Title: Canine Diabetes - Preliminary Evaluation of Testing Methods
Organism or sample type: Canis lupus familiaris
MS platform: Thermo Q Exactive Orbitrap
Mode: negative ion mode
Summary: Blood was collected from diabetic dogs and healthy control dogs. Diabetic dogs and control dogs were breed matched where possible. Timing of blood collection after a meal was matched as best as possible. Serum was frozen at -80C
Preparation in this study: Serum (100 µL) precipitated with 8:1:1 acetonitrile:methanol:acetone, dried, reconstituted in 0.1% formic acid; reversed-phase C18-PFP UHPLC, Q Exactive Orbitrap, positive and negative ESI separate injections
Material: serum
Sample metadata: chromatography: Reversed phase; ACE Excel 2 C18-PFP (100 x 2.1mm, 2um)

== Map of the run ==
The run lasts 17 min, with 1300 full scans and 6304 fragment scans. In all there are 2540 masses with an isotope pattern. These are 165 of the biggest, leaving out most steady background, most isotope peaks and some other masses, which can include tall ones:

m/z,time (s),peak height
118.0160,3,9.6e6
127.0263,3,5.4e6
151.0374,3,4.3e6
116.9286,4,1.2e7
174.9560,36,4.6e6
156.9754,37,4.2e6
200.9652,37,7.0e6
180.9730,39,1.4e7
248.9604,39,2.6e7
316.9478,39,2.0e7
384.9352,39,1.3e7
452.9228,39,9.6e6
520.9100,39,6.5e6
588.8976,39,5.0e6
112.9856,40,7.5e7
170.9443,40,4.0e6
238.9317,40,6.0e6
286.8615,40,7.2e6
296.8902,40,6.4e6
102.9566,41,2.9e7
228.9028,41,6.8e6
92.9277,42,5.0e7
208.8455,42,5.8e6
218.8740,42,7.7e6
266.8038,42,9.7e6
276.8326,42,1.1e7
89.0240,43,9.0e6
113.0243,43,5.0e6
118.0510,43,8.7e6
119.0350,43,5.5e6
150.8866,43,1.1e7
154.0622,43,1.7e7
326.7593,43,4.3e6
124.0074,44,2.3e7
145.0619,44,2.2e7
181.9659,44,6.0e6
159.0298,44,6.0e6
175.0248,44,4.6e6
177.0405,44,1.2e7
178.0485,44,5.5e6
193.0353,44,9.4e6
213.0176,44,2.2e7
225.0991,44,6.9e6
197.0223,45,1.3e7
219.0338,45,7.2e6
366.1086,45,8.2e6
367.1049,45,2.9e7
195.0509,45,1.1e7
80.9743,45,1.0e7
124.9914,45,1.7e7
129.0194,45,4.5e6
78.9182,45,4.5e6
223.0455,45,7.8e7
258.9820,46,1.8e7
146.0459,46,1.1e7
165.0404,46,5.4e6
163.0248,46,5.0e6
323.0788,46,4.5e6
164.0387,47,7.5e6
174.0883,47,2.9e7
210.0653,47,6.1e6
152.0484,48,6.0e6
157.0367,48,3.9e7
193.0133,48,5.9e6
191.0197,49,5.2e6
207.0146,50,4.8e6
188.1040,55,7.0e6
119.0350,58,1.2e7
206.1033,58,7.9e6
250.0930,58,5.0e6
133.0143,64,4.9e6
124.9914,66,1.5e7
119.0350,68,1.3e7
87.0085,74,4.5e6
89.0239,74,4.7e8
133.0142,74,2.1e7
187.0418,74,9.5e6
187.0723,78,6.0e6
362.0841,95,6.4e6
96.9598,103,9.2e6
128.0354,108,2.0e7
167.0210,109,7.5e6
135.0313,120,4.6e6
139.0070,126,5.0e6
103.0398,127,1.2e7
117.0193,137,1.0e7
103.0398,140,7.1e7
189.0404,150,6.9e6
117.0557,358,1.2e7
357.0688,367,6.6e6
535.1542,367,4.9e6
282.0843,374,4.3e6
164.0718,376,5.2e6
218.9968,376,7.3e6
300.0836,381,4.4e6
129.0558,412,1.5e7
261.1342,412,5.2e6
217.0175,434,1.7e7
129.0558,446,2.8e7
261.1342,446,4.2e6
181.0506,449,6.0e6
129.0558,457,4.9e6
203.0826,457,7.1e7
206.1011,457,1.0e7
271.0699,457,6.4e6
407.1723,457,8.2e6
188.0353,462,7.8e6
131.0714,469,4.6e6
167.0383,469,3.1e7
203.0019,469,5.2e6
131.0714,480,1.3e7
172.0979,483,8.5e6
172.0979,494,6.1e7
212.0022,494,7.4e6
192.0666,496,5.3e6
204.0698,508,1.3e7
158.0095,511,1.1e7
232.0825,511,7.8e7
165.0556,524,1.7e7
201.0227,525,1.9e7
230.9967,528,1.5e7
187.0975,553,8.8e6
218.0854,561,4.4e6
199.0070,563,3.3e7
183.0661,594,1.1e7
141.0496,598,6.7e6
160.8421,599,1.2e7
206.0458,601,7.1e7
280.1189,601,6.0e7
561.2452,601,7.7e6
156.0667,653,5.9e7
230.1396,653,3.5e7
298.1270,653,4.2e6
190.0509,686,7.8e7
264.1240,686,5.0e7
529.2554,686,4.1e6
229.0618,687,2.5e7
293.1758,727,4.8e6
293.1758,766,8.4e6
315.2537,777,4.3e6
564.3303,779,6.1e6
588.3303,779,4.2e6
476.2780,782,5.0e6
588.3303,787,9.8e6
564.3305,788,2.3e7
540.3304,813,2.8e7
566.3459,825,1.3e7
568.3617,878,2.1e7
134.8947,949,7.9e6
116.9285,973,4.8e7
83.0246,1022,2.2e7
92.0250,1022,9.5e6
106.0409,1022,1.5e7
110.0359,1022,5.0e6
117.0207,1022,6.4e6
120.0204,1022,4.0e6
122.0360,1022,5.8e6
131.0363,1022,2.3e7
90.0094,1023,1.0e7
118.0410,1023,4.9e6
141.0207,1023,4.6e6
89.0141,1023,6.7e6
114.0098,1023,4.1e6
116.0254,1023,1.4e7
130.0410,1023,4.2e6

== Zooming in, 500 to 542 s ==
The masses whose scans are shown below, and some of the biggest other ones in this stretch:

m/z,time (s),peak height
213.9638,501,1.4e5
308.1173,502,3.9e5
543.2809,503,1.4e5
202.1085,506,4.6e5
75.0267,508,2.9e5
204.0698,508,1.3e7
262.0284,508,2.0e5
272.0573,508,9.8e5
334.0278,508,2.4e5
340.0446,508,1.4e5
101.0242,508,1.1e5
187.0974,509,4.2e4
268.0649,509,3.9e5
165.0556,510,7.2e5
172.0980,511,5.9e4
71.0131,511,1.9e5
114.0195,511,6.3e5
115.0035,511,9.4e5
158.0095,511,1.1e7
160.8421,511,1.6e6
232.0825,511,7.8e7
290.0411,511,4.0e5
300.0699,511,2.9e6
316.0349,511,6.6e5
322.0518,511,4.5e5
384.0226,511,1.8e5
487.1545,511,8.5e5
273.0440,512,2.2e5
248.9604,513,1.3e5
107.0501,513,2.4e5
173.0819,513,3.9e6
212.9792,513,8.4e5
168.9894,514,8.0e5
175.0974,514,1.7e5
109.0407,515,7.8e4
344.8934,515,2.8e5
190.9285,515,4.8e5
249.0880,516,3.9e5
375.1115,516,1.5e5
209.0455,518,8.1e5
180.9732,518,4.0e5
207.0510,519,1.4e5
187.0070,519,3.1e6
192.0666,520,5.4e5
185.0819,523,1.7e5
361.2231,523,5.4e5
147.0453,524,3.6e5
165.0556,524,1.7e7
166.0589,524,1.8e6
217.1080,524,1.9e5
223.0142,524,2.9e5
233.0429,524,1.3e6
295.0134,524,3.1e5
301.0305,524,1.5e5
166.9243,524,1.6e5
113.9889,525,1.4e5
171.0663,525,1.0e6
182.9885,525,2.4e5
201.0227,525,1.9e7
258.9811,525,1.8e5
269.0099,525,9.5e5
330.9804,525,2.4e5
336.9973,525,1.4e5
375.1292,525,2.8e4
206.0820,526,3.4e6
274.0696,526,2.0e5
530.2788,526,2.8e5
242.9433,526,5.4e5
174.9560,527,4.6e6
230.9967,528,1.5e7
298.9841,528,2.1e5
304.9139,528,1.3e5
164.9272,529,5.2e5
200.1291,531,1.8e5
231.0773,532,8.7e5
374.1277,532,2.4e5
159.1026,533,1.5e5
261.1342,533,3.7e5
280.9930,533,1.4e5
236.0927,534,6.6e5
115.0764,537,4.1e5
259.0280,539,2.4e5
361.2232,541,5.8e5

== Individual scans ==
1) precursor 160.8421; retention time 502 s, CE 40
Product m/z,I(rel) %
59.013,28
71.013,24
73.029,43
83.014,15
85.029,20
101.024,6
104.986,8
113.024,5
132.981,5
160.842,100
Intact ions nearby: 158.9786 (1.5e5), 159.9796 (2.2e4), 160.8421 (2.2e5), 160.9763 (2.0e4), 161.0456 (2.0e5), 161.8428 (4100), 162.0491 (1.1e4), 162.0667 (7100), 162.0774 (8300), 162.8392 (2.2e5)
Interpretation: Formula: undetermined. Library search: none. The spectrum may be mixed.

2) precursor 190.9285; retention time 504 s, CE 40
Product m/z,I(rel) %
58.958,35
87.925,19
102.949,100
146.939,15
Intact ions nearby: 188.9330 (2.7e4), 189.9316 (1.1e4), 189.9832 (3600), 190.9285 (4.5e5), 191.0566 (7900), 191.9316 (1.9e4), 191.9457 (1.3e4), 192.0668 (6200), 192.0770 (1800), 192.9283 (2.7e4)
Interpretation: Reads as inorganic or metal-containing ion.

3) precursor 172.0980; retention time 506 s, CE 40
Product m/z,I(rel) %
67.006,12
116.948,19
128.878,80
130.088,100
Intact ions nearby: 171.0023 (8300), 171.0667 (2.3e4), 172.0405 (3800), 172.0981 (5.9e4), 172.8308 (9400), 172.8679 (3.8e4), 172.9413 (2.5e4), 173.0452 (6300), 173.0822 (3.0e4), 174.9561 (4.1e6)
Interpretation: C8H14NO3-; most likely C8H15NO3 as [M-H]-. No structure assigned.
Possible structures for C8H15NO3 [M-H]- (probability):
N-acetyl-l-leucine, CC(=O)NC(CC(C)C)C(=O)O, p=0.17
N-Acetyl-allo-isoleucine, CCC(C)C(NC(C)=O)C(=O)O, p=0.08
N-acetyl-d-norleucine, CCCCC(NC(C)=O)C(=O)O, p=0.05
6-Acetamidohexanoic acid, CC(=O)NCCCCCC(=O)O, p=0.05
none of these, p=0.65
Peak formulas, by exact mass:
67.006 C3HNO-•
130.088 C6H12NO2-

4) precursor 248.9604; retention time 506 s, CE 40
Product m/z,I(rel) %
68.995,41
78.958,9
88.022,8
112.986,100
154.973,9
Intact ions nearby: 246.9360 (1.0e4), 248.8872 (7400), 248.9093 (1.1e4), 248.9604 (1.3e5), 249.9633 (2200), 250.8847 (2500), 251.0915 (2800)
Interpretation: Reads as inorganic or metal-containing ion.

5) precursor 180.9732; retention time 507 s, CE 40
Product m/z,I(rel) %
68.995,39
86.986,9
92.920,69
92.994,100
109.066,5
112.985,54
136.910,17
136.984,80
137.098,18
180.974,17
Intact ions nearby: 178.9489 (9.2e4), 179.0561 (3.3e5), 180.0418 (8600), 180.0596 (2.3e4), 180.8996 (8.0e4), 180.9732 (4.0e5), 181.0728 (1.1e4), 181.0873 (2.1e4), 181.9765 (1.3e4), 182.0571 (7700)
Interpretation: Likely Trifluoroacetic acid, O=C(O)C(F)(F)F (C2HF3O2, [M-H+HCOONa]-). Another ion of the same compound would help confirm this.
Peak formulas, by exact mass:
68.995 CF3-
86.986 CHFNaO2-
112.985 C2F3O2-
136.984 C2HF3NaO2-
180.974 precursor

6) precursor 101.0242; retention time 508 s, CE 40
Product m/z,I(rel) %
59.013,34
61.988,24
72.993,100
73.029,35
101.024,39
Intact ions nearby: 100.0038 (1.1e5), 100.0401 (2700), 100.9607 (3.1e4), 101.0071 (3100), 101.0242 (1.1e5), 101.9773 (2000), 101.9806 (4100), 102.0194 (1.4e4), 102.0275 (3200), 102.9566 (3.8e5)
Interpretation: Best ion formula, uncertain: C4H5O3-.
Peak formulas, by exact mass:
59.013 C2H3O2-
72.993 C2HO3-
73.029 C3H5O2-
101.024 precursor

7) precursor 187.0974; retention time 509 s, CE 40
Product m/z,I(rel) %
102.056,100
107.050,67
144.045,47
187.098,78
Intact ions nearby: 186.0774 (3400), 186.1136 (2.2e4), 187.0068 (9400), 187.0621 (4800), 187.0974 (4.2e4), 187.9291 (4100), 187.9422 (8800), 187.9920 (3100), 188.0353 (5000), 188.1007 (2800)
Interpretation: Best ion formula, uncertain: C9H15O4-. Some main peaks are unassigned, so the spectrum may be mixed.

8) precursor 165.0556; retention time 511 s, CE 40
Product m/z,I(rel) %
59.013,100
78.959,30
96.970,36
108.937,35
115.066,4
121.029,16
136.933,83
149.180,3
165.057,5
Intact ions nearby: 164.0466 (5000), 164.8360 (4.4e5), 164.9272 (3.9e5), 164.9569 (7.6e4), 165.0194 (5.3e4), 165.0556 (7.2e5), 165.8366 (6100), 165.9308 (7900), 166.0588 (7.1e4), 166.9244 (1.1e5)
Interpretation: Composition C9H9O3-; not identified further. The spectrum may be mixed.

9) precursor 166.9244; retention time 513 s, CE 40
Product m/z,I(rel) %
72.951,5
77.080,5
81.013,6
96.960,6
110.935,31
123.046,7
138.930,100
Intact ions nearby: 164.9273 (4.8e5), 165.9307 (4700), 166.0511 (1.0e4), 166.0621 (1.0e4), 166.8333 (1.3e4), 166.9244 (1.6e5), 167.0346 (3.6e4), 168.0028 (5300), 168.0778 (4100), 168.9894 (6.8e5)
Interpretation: Reads as inorganic or metal-containing ion.

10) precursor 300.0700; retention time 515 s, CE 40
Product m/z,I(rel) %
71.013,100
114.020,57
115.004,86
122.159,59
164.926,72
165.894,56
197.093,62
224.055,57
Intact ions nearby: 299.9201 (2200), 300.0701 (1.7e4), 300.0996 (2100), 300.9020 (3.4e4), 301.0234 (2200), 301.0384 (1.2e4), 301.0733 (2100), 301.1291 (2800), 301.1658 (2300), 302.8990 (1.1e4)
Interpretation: C10H15NNaO8-; most likely C9H15NO6 as [M-H+HCOONa]-. No structure assigned. Another ion of the same compound would help confirm this.
Peak formulas, by exact mass:
71.013 C3H3O2-
114.020 C4H4NO3-
115.004 C4H3O4-
224.055 C8H11NNaO5-

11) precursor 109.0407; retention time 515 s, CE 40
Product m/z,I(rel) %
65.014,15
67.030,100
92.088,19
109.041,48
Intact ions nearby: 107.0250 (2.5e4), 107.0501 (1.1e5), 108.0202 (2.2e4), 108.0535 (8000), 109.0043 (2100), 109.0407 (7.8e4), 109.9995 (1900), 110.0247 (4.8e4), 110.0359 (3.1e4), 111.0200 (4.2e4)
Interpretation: C5H5N2O-; most likely C5H6N2O as [M-H]-. No structure assigned.
Possible structures for C5H6N2O [M-H]- (probability):
N-[(Z)-2-cyanoethenyl]acetamide, CC(=O)NC=CC#N, p=0.43
N-(1-cyanoethenyl)acetamide, C=C(C#N)NC(C)=O, p=0.08
none of these, p=0.49
Peak formulas, by exact mass:
65.014 C3HN2-
67.030 C3H3N2-
109.041 precursor

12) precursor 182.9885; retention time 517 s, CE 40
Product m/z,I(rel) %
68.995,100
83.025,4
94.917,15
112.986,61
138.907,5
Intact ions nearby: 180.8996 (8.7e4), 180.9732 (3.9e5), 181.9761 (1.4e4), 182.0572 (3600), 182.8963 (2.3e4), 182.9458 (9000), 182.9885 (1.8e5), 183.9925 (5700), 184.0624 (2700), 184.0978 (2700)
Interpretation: Composition C3HF6O2-; not identified further. Likely class: Organooxygen compounds.
Peak formulas, by exact mass:
68.995 CF3-
112.986 C2F3O2-

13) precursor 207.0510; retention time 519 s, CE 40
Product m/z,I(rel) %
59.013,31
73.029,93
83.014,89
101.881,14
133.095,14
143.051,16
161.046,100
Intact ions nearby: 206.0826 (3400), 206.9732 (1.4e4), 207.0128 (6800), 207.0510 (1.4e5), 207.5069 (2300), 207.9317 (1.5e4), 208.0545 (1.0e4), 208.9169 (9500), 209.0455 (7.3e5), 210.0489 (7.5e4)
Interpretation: Composition C7H11O7-; not identified further.
Peak formulas, by exact mass:
59.013 C2H3O2-
73.029 C3H5O2-
83.014 C4H3O2-
161.046 C6H9O5-

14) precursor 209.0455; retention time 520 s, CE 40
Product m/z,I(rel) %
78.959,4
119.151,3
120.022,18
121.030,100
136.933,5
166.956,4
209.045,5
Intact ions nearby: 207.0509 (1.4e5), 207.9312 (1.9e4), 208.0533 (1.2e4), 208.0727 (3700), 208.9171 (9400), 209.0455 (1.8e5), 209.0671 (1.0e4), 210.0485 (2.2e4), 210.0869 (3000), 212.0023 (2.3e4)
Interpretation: C10H9O5-; most likely C10H10O5 as [M-H]-. No structure assigned.
Peak formulas, by exact mass:
120.022 C7H4O2-•
121.030 C7H5O2-
209.045 precursor

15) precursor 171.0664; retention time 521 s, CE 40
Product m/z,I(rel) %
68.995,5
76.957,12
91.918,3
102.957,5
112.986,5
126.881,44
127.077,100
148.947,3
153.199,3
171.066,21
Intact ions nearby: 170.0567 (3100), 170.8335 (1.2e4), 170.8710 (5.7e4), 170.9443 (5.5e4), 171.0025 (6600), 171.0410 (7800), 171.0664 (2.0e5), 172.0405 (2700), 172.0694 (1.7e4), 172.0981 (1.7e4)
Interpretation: C8H11O4-; most likely C8H12O4 as [M-H]-. No structure assigned.
Possible structures for C8H12O4 [M-H]- (probability):
1,4-Cyclohexanedicarboxylic acid, O=C(O)C1CCC(C(=O)O)CC1, p=0.20
cyclohexane-1,1-dicarboxylic acid, O=C(O)C1(C(=O)O)CCCCC1, p=0.07
1,2-Cyclohexanedicarboxylic acid, O=C(O)C1CCCCC1C(=O)O, p=0.06
1,3-Cyclohexanedicarboxylic acid, O=C(O)C1CCCC(C(=O)O)C1, p=0.05
none of these, p=0.62
Peak formulas, by exact mass:
127.077 C7H11O2-
171.066 precursor

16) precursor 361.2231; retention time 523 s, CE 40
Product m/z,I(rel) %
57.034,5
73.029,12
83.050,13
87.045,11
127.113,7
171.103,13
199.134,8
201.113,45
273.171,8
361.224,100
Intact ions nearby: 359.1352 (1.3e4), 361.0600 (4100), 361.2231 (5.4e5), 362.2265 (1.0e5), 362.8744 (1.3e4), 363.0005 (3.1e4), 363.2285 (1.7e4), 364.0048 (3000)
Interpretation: C18H33O7-; most likely C18H34O7 as [M-H]-. No structure assigned. Likely class: Fatty Acyls.
Peak formulas, by exact mass:
57.034 C3H5O-
73.029 C3H5O2-
83.050 C5H7O-
87.045 C4H7O2-
127.113 C8H15O-
171.103 C9H15O3-
199.134 C11H19O3-
201.113 C10H17O4-
273.171 C14H25O5-
361.224 precursor

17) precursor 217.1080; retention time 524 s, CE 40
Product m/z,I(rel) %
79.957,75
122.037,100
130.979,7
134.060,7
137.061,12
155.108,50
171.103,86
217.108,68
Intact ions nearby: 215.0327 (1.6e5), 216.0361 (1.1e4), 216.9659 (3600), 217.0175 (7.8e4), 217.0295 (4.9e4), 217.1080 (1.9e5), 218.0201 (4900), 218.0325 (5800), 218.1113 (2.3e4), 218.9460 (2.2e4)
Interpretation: Composition C10H17O5-; not identified further.
Peak formulas, by exact mass:
122.037 C7H6O2-•
137.061 C8H9O2-
155.108 C9H15O2-
171.103 C9H15O3-
217.108 precursor

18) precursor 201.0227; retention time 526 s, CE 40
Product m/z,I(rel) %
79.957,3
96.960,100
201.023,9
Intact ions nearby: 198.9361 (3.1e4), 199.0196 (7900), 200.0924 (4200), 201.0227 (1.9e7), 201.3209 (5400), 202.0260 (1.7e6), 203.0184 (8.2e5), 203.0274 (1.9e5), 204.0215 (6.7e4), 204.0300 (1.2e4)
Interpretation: Composition C8H9O4S-; not identified further.
Peak formulas, by exact mass:
96.960 HO4S-
201.023 precursor

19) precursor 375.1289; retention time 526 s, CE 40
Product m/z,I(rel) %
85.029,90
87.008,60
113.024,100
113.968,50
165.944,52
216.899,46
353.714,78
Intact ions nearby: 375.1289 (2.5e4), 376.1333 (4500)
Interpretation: C16H23O10-; most likely C16H24O10 as [M-H]-. No structure assigned. This scan alone may not settle the call.
Peak formulas, by exact mass:
85.029 C4H5O2-
87.008 C3H3O3-
113.024 C5H5O3-

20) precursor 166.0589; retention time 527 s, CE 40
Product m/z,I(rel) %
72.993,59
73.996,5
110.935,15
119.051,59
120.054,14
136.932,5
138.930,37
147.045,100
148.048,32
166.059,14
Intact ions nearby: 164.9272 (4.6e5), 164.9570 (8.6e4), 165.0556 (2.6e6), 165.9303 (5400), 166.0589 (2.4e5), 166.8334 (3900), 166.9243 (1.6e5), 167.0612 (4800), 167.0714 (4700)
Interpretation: Composition C9H9O3-; not identified further. The selected precursor is its M+1 isotope peak.

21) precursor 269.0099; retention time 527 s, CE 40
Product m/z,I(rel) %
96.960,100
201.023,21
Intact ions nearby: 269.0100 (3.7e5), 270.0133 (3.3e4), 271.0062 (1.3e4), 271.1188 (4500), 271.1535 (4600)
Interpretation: Best ion formula, uncertain: C9H10NaO6S-. Another ion of the same compound would help confirm this.
Peak formulas, by exact mass:
96.960 HO4S-
201.023 C8H9O4S-

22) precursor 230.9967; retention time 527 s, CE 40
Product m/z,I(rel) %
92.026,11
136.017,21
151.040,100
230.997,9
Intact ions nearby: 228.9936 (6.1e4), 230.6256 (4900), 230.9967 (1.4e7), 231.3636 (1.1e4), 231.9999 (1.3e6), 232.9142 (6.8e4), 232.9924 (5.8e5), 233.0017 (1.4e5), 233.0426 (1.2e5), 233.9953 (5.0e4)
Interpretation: C8H7O6S-; most likely C8H8O6S as [M-H]-. No structure assigned.
Possible structures for C8H8O6S [M-H]- (probability):
methyl-4-hydroxybenzoate O-sulfate, COC(=O)c1ccc(OS(=O)(=O)O)cc1, p=0.49
Vanillin-4-sulfate, COc1cc(C=O)ccc1OS(=O)(=O)O, p=0.04
COC(=O)c1cccc(OS(=O)(=O)O)c1 (in silico), p=0.03
none of these, p=0.44
Peak formulas, by exact mass:
92.026 C6H4O-•
136.017 C7H4O3-•
151.040 C8H7O3-
230.997 precursor

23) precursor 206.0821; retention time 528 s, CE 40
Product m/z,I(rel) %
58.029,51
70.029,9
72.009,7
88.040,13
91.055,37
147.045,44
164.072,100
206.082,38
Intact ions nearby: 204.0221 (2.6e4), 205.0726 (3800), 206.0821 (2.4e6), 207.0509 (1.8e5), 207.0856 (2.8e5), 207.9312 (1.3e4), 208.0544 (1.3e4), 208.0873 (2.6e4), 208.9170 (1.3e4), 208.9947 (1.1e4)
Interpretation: Neutral formula C11H13NO3 ([M-H]-); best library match N-acetylphenylalanine, SMILES CC(=O)NC(Cc1ccccc1)C(=O)O. Class: Organic acids and derivatives / Carboxylic acids and derivatives.
Peak formulas, by exact mass:
58.029 C2H4NO-
70.029 C3H4NO-
72.009 C2H2NO2-
91.055 C7H7- (*Cc1ccccc1)
147.045 C9H7O2- (*C(Cc1ccccc1)C(=O)O)
164.072 C9H10NO2-
206.082 precursor

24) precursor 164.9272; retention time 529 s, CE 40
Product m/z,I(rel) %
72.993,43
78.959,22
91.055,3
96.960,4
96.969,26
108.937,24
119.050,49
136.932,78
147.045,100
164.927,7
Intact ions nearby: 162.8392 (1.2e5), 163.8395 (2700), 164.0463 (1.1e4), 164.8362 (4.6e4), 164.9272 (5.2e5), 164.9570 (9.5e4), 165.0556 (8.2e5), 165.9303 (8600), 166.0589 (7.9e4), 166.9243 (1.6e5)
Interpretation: Reads as inorganic or metal-containing ion. This scan alone may not settle the call. The spectrum may be mixed.

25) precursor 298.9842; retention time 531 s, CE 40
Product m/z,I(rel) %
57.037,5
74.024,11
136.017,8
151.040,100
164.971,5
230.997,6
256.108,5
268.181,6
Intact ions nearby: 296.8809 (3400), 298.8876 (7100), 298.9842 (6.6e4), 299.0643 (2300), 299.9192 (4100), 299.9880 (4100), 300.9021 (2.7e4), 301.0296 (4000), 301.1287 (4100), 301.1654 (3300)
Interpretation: Elutes with scan 22, and together they fit one molecule, C8H8O6S, as [M-H]- there and [M-H+HCOONa]- here. That would make the ion C9H8NaO8S-.
Peak formulas, by exact mass:
151.040 C8H7O3-
230.997 C8H7O6S-

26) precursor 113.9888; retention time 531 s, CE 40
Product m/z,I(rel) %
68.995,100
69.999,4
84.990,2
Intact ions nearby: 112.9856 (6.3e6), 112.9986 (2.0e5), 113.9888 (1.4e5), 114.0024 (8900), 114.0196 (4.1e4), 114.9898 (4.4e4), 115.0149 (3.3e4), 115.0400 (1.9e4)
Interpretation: Likely Trifluoroacetic acid, O=C(O)C(F)(F)F (C2HF3O2, [M-H]-). The selected precursor is its M+1 isotope peak.

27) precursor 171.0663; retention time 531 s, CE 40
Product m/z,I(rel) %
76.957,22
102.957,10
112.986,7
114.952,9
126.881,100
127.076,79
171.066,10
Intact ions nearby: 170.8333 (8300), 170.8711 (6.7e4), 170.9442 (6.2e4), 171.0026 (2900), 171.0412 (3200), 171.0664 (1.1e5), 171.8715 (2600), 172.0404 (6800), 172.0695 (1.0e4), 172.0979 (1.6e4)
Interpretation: Composition C8H11O4-; not identified further. This scan alone may not settle the call. Some main peaks are unassigned, so the spectrum may be mixed. The spectrum may be mixed.

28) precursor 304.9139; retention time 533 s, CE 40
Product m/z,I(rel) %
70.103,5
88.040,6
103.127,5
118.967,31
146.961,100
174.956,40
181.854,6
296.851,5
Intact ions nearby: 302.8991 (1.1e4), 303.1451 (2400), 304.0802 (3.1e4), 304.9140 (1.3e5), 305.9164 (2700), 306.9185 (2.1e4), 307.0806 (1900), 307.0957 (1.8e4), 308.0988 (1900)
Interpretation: Reads as inorganic or metal-containing ion.

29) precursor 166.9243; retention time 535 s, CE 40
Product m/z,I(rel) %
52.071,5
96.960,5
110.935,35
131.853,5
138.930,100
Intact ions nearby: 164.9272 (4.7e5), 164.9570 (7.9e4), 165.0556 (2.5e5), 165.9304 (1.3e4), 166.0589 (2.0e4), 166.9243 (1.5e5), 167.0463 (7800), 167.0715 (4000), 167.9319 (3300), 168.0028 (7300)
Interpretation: Reads as inorganic or metal-containing ion.

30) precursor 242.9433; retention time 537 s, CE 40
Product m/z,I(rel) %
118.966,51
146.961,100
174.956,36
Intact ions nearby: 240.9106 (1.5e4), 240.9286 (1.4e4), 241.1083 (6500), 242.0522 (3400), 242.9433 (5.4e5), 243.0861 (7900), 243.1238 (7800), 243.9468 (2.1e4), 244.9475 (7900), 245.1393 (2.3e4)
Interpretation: Reads as inorganic or metal-containing ion. This scan alone may not settle the call.

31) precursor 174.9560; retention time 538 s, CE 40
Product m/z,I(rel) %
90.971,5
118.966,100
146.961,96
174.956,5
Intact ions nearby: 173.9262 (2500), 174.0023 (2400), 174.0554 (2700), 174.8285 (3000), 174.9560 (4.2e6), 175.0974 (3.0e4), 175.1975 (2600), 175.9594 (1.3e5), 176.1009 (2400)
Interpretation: Likely calcium adduct ion: CaC3H3O6-.

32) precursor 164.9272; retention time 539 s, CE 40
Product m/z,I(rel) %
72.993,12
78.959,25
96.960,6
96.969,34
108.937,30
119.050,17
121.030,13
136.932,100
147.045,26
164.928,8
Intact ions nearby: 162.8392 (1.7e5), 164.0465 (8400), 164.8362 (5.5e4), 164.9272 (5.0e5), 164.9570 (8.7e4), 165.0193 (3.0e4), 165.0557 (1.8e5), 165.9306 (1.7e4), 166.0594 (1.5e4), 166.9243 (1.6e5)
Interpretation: Reads as inorganic or metal-containing ion. This scan alone may not settle the call.

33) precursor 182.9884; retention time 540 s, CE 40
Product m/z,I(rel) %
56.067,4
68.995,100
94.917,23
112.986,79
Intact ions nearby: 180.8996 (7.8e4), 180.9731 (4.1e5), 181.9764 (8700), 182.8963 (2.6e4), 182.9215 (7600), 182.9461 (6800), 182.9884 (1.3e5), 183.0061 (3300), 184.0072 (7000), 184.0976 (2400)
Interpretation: Composition C3HF6O2-; not identified further. Likely class: Organooxygen compounds.
Peak formulas, by exact mass:
68.995 CF3-
112.986 C2F3O2-

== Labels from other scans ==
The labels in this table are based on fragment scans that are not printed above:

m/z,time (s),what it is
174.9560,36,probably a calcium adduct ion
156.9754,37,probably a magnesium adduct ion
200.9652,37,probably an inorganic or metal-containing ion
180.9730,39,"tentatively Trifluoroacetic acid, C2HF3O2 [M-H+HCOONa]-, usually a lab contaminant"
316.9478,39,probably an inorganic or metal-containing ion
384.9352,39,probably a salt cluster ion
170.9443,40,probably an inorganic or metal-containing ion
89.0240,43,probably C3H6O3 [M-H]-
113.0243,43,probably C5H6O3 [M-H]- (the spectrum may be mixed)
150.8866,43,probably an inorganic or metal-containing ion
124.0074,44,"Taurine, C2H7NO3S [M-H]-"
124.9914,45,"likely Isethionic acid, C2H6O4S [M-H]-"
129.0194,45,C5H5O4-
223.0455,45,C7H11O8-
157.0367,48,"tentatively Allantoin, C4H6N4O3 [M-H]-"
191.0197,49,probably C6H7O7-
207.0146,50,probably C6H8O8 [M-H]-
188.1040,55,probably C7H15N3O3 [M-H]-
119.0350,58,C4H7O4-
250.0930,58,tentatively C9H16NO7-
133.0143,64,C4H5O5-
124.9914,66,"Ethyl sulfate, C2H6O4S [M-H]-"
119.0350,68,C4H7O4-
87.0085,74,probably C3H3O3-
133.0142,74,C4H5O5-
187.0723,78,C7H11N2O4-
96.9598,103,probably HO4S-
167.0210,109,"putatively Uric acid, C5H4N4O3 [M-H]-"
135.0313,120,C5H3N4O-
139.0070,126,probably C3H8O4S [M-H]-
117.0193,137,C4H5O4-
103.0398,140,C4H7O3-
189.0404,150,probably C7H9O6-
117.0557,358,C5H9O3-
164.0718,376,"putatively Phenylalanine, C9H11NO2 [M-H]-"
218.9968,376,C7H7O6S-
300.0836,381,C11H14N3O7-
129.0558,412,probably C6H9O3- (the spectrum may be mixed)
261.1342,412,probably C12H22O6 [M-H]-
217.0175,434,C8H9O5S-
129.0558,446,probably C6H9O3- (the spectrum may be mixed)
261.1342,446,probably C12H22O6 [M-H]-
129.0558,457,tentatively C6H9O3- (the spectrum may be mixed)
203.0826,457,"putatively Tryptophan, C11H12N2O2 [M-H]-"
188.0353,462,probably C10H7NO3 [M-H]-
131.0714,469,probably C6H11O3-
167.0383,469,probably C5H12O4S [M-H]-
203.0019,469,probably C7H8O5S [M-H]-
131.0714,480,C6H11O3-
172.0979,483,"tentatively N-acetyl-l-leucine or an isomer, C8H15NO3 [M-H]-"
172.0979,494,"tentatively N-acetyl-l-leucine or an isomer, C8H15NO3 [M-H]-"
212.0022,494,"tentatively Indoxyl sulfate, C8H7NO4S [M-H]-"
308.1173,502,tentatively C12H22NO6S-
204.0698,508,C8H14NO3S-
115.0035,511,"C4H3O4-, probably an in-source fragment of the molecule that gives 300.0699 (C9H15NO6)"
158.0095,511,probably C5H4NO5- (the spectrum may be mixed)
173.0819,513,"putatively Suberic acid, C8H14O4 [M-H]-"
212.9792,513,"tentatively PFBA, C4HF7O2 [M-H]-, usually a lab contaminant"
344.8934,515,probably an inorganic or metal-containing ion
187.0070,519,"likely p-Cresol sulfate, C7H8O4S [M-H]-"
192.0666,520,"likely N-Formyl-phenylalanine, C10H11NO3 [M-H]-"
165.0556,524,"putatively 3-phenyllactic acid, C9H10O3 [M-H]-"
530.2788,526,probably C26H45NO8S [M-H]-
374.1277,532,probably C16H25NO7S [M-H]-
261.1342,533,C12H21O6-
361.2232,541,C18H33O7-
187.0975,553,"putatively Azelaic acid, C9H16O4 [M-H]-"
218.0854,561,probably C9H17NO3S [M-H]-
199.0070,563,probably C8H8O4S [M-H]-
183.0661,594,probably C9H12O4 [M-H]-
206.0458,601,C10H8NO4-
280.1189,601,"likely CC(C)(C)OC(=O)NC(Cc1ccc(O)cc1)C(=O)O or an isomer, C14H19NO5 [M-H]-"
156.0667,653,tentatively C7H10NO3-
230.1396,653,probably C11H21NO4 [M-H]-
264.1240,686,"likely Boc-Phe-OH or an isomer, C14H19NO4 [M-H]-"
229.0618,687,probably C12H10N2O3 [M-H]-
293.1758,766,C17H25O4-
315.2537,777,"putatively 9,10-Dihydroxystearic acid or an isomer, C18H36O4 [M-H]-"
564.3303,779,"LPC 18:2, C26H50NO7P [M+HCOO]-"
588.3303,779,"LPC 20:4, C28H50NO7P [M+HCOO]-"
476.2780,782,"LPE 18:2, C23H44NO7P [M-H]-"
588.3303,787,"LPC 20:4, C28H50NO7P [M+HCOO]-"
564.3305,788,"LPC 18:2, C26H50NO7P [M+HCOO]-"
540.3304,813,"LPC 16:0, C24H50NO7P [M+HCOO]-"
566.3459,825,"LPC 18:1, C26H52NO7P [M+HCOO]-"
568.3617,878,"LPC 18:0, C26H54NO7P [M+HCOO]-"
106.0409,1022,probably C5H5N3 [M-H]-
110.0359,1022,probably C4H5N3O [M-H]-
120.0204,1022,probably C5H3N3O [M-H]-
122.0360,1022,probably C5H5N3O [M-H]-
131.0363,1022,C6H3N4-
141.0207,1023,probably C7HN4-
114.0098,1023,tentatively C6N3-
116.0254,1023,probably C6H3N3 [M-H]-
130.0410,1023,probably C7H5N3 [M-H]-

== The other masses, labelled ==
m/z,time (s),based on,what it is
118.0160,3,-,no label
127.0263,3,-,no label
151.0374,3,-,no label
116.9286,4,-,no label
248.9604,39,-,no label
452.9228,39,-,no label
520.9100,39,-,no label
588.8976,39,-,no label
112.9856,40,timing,"probably [M-H]- of the molecule that gives 180.9730 (tentatively Trifluoroacetic acid), usually a lab contaminant"
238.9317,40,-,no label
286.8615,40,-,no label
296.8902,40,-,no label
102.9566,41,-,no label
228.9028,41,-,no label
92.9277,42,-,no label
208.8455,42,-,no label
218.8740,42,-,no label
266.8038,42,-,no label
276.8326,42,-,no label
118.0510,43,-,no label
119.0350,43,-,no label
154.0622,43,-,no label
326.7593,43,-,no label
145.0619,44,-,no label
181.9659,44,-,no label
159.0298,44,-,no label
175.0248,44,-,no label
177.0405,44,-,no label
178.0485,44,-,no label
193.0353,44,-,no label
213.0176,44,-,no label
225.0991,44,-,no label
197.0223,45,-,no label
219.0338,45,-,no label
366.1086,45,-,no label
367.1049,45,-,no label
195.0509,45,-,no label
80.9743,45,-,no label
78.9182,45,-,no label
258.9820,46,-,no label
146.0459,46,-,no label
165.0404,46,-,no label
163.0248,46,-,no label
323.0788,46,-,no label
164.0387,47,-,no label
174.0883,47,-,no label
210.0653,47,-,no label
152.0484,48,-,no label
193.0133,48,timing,probably [M+Cl]- of the molecule that gives 157.0367 (tentatively Allantoin)
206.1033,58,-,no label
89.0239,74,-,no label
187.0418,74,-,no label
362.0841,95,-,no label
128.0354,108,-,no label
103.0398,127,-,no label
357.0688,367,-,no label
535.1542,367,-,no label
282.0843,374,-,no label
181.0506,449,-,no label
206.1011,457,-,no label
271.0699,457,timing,probably [M-H+HCOONa]- of the molecule that gives 203.0826 (putatively Tryptophan)
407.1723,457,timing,probably [2M-H]- of the molecule that gives 203.0826 (putatively Tryptophan)
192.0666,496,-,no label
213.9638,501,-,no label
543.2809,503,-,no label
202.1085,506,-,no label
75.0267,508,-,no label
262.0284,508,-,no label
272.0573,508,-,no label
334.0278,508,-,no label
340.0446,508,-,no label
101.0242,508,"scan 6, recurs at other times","tentatively C4H5O3- (perhaps background, or a peak's tail)"
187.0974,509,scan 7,tentatively C9H15O4- (the spectrum may be mixed)
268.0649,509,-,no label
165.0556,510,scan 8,probably C9H9O3- (the spectrum may be mixed)
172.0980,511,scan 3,probably C8H15NO3 [M-H]-
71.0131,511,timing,probably an in-source fragment of the molecule that gives 300.0699 (C9H15NO6)
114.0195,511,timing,probably an in-source fragment of the molecule that gives 300.0699 (C9H15NO6)
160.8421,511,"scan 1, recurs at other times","no label (perhaps background, or a peak's tail)"
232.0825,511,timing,probably [M-H]- of the molecule that gives 300.0699 (C9H15NO6)
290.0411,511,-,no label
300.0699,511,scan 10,probably C9H15NO6 [M-H+HCOONa]-
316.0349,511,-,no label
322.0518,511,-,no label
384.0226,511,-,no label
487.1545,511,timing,probably [2M+Na-2H]- of the molecule that gives 300.0699 (C9H15NO6)
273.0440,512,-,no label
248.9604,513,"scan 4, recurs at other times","probably an inorganic or metal-containing ion (perhaps background, or a peak's tail)"
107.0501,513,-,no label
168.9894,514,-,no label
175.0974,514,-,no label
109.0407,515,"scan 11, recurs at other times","probably C5H6N2O [M-H]- (perhaps background, or a peak's tail)"
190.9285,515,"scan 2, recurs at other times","probably an inorganic or metal-containing ion (perhaps background, or a peak's tail)"
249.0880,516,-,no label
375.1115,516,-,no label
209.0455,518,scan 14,probably C10H10O5 [M-H]-
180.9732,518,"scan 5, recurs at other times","likely Trifluoroacetic acid, C2HF3O2 [M-H+HCOONa]-, usually a lab contaminant (perhaps background, or a peak's tail)"
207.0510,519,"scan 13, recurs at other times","C7H11O7- (perhaps background, or a peak's tail)"
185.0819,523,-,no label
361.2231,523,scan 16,probably C18H34O7 [M-H]-
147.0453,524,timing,probably [M-H-H2O]- of the molecule that gives 165.0556 (putatively 3-phenyllactic acid)
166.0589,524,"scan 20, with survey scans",probably an isotope peak of 165.0556
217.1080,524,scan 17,C10H17O5-
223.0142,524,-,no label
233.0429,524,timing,probably [M-H+HCOONa]- of the molecule that gives 165.0556 (putatively 3-phenyllactic acid)
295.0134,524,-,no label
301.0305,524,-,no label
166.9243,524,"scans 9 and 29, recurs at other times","probably an inorganic or metal-containing ion (perhaps background, or a peak's tail)"
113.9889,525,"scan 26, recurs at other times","perhaps an isotope peak of C2F3O2- (perhaps background, or a peak's tail)"
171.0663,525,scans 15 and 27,probably C8H12O4 [M-H]-
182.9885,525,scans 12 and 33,C3HF6O2-
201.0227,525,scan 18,C8H9O4S-
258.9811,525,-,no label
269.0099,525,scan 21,tentatively C9H10NaO6S-
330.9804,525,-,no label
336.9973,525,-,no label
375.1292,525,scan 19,probably C16H24O10 [M-H]-
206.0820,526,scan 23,"putatively N-acetylphenylalanine, C11H13NO3 [M-H]-"
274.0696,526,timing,probably [M-H+HCOONa]- of the molecule that gives 206.0820 (putatively N-acetylphenylalanine)
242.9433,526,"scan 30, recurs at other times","probably an inorganic or metal-containing ion (perhaps background, or a peak's tail)"
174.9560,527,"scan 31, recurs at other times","probably a calcium adduct ion (perhaps background, or a peak's tail)"
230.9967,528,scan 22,probably C8H8O6S [M-H]-
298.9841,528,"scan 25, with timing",probably [M-H+HCOONa]- of the molecule that gives 230.9967 (C8H8O6S)
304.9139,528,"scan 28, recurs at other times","probably an inorganic or metal-containing ion (perhaps background, or a peak's tail)"
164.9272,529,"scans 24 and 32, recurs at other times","probably an inorganic or metal-containing ion (perhaps background, or a peak's tail)"
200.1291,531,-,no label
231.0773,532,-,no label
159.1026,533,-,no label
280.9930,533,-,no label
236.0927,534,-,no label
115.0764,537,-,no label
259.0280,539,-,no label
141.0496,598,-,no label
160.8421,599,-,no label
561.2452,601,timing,probably [2M-H]- of the molecule that gives 280.1189 (likely CC(C)(C)OC(=O)NC(Cc1ccc(O)cc1)C(=O)O or an isomer)
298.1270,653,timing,probably [M-H+HCOONa]- of the molecule that gives 230.1396 (C11H21NO4)
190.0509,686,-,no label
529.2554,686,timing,probably [2M-H]- of the molecule that gives 264.1240 (likely Boc-Phe-OH or an isomer)
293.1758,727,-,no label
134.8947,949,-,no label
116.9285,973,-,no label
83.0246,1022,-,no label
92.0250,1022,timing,probably [M-H-H2O]- of the molecule that gives 110.0359 (C4H5N3O)
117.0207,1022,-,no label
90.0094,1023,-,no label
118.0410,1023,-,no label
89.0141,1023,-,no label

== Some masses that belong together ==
- At 39 s, 2 masses probably come from one molecule, tentatively Trifluoroacetic acid (C2HF3O2), usually a lab contaminant: 180.9730 [M-H+HCOONa]- and 112.9856 [M-H]-.
- At 48 s, 2 masses probably come from one molecule, tentatively Allantoin (C4H6N4O3): 157.0367 [M-H]- and 193.0133 [M+Cl]-.
- At 457 s, 3 masses probably come from one molecule, putatively Tryptophan (C11H12N2O2): 203.0826 [M-H]-, 271.0699 [M-H+HCOONa]- and 407.1723 [2M-H]-.
- At 511 s, 6 masses probably come from one molecule, C9H15NO6: 300.0699 [M-H+HCOONa]-, 232.0825 [M-H]-, 487.1545 [2M+Na-2H]-, 71.0131 fragment, 114.0195 fragment and 115.0035 fragment.
- At 524 s, 3 masses probably come from one molecule, putatively 3-phenyllactic acid (C9H10O3): 165.0556 [M-H]-, 233.0429 [M-H+HCOONa]- and 147.0453 [M-H-H2O]-.
- At 526 s, 2 masses probably come from one molecule, putatively N-acetylphenylalanine (C11H13NO3): 206.0820 [M-H]- and 274.0696 [M-H+HCOONa]-.
- At 528 s, 2 masses probably come from one molecule, C8H8O6S: 230.9967 [M-H]- and 298.9841 [M-H+HCOONa]-.
- At 601 s, 2 masses probably come from one molecule, likely CC(C)(C)OC(=O)NC(Cc1ccc(O)cc1)C(=O)O or an isomer (C14H19NO5): 280.1189 [M-H]- and 561.2452 [2M-H]-.
- At 653 s, 2 masses probably come from one molecule, C11H21NO4: 230.1396 [M-H]- and 298.1270 [M-H+HCOONa]-.
- At 686 s, 2 masses probably come from one molecule, likely Boc-Phe-OH or an isomer (C14H19NO4): 264.1240 [M-H]- and 529.2554 [2M-H]-.
- At 1022 s, 2 masses probably come from one molecule, C4H5N3O: 110.0359 [M-H]- and 92.0250 [M-H-H2O]-.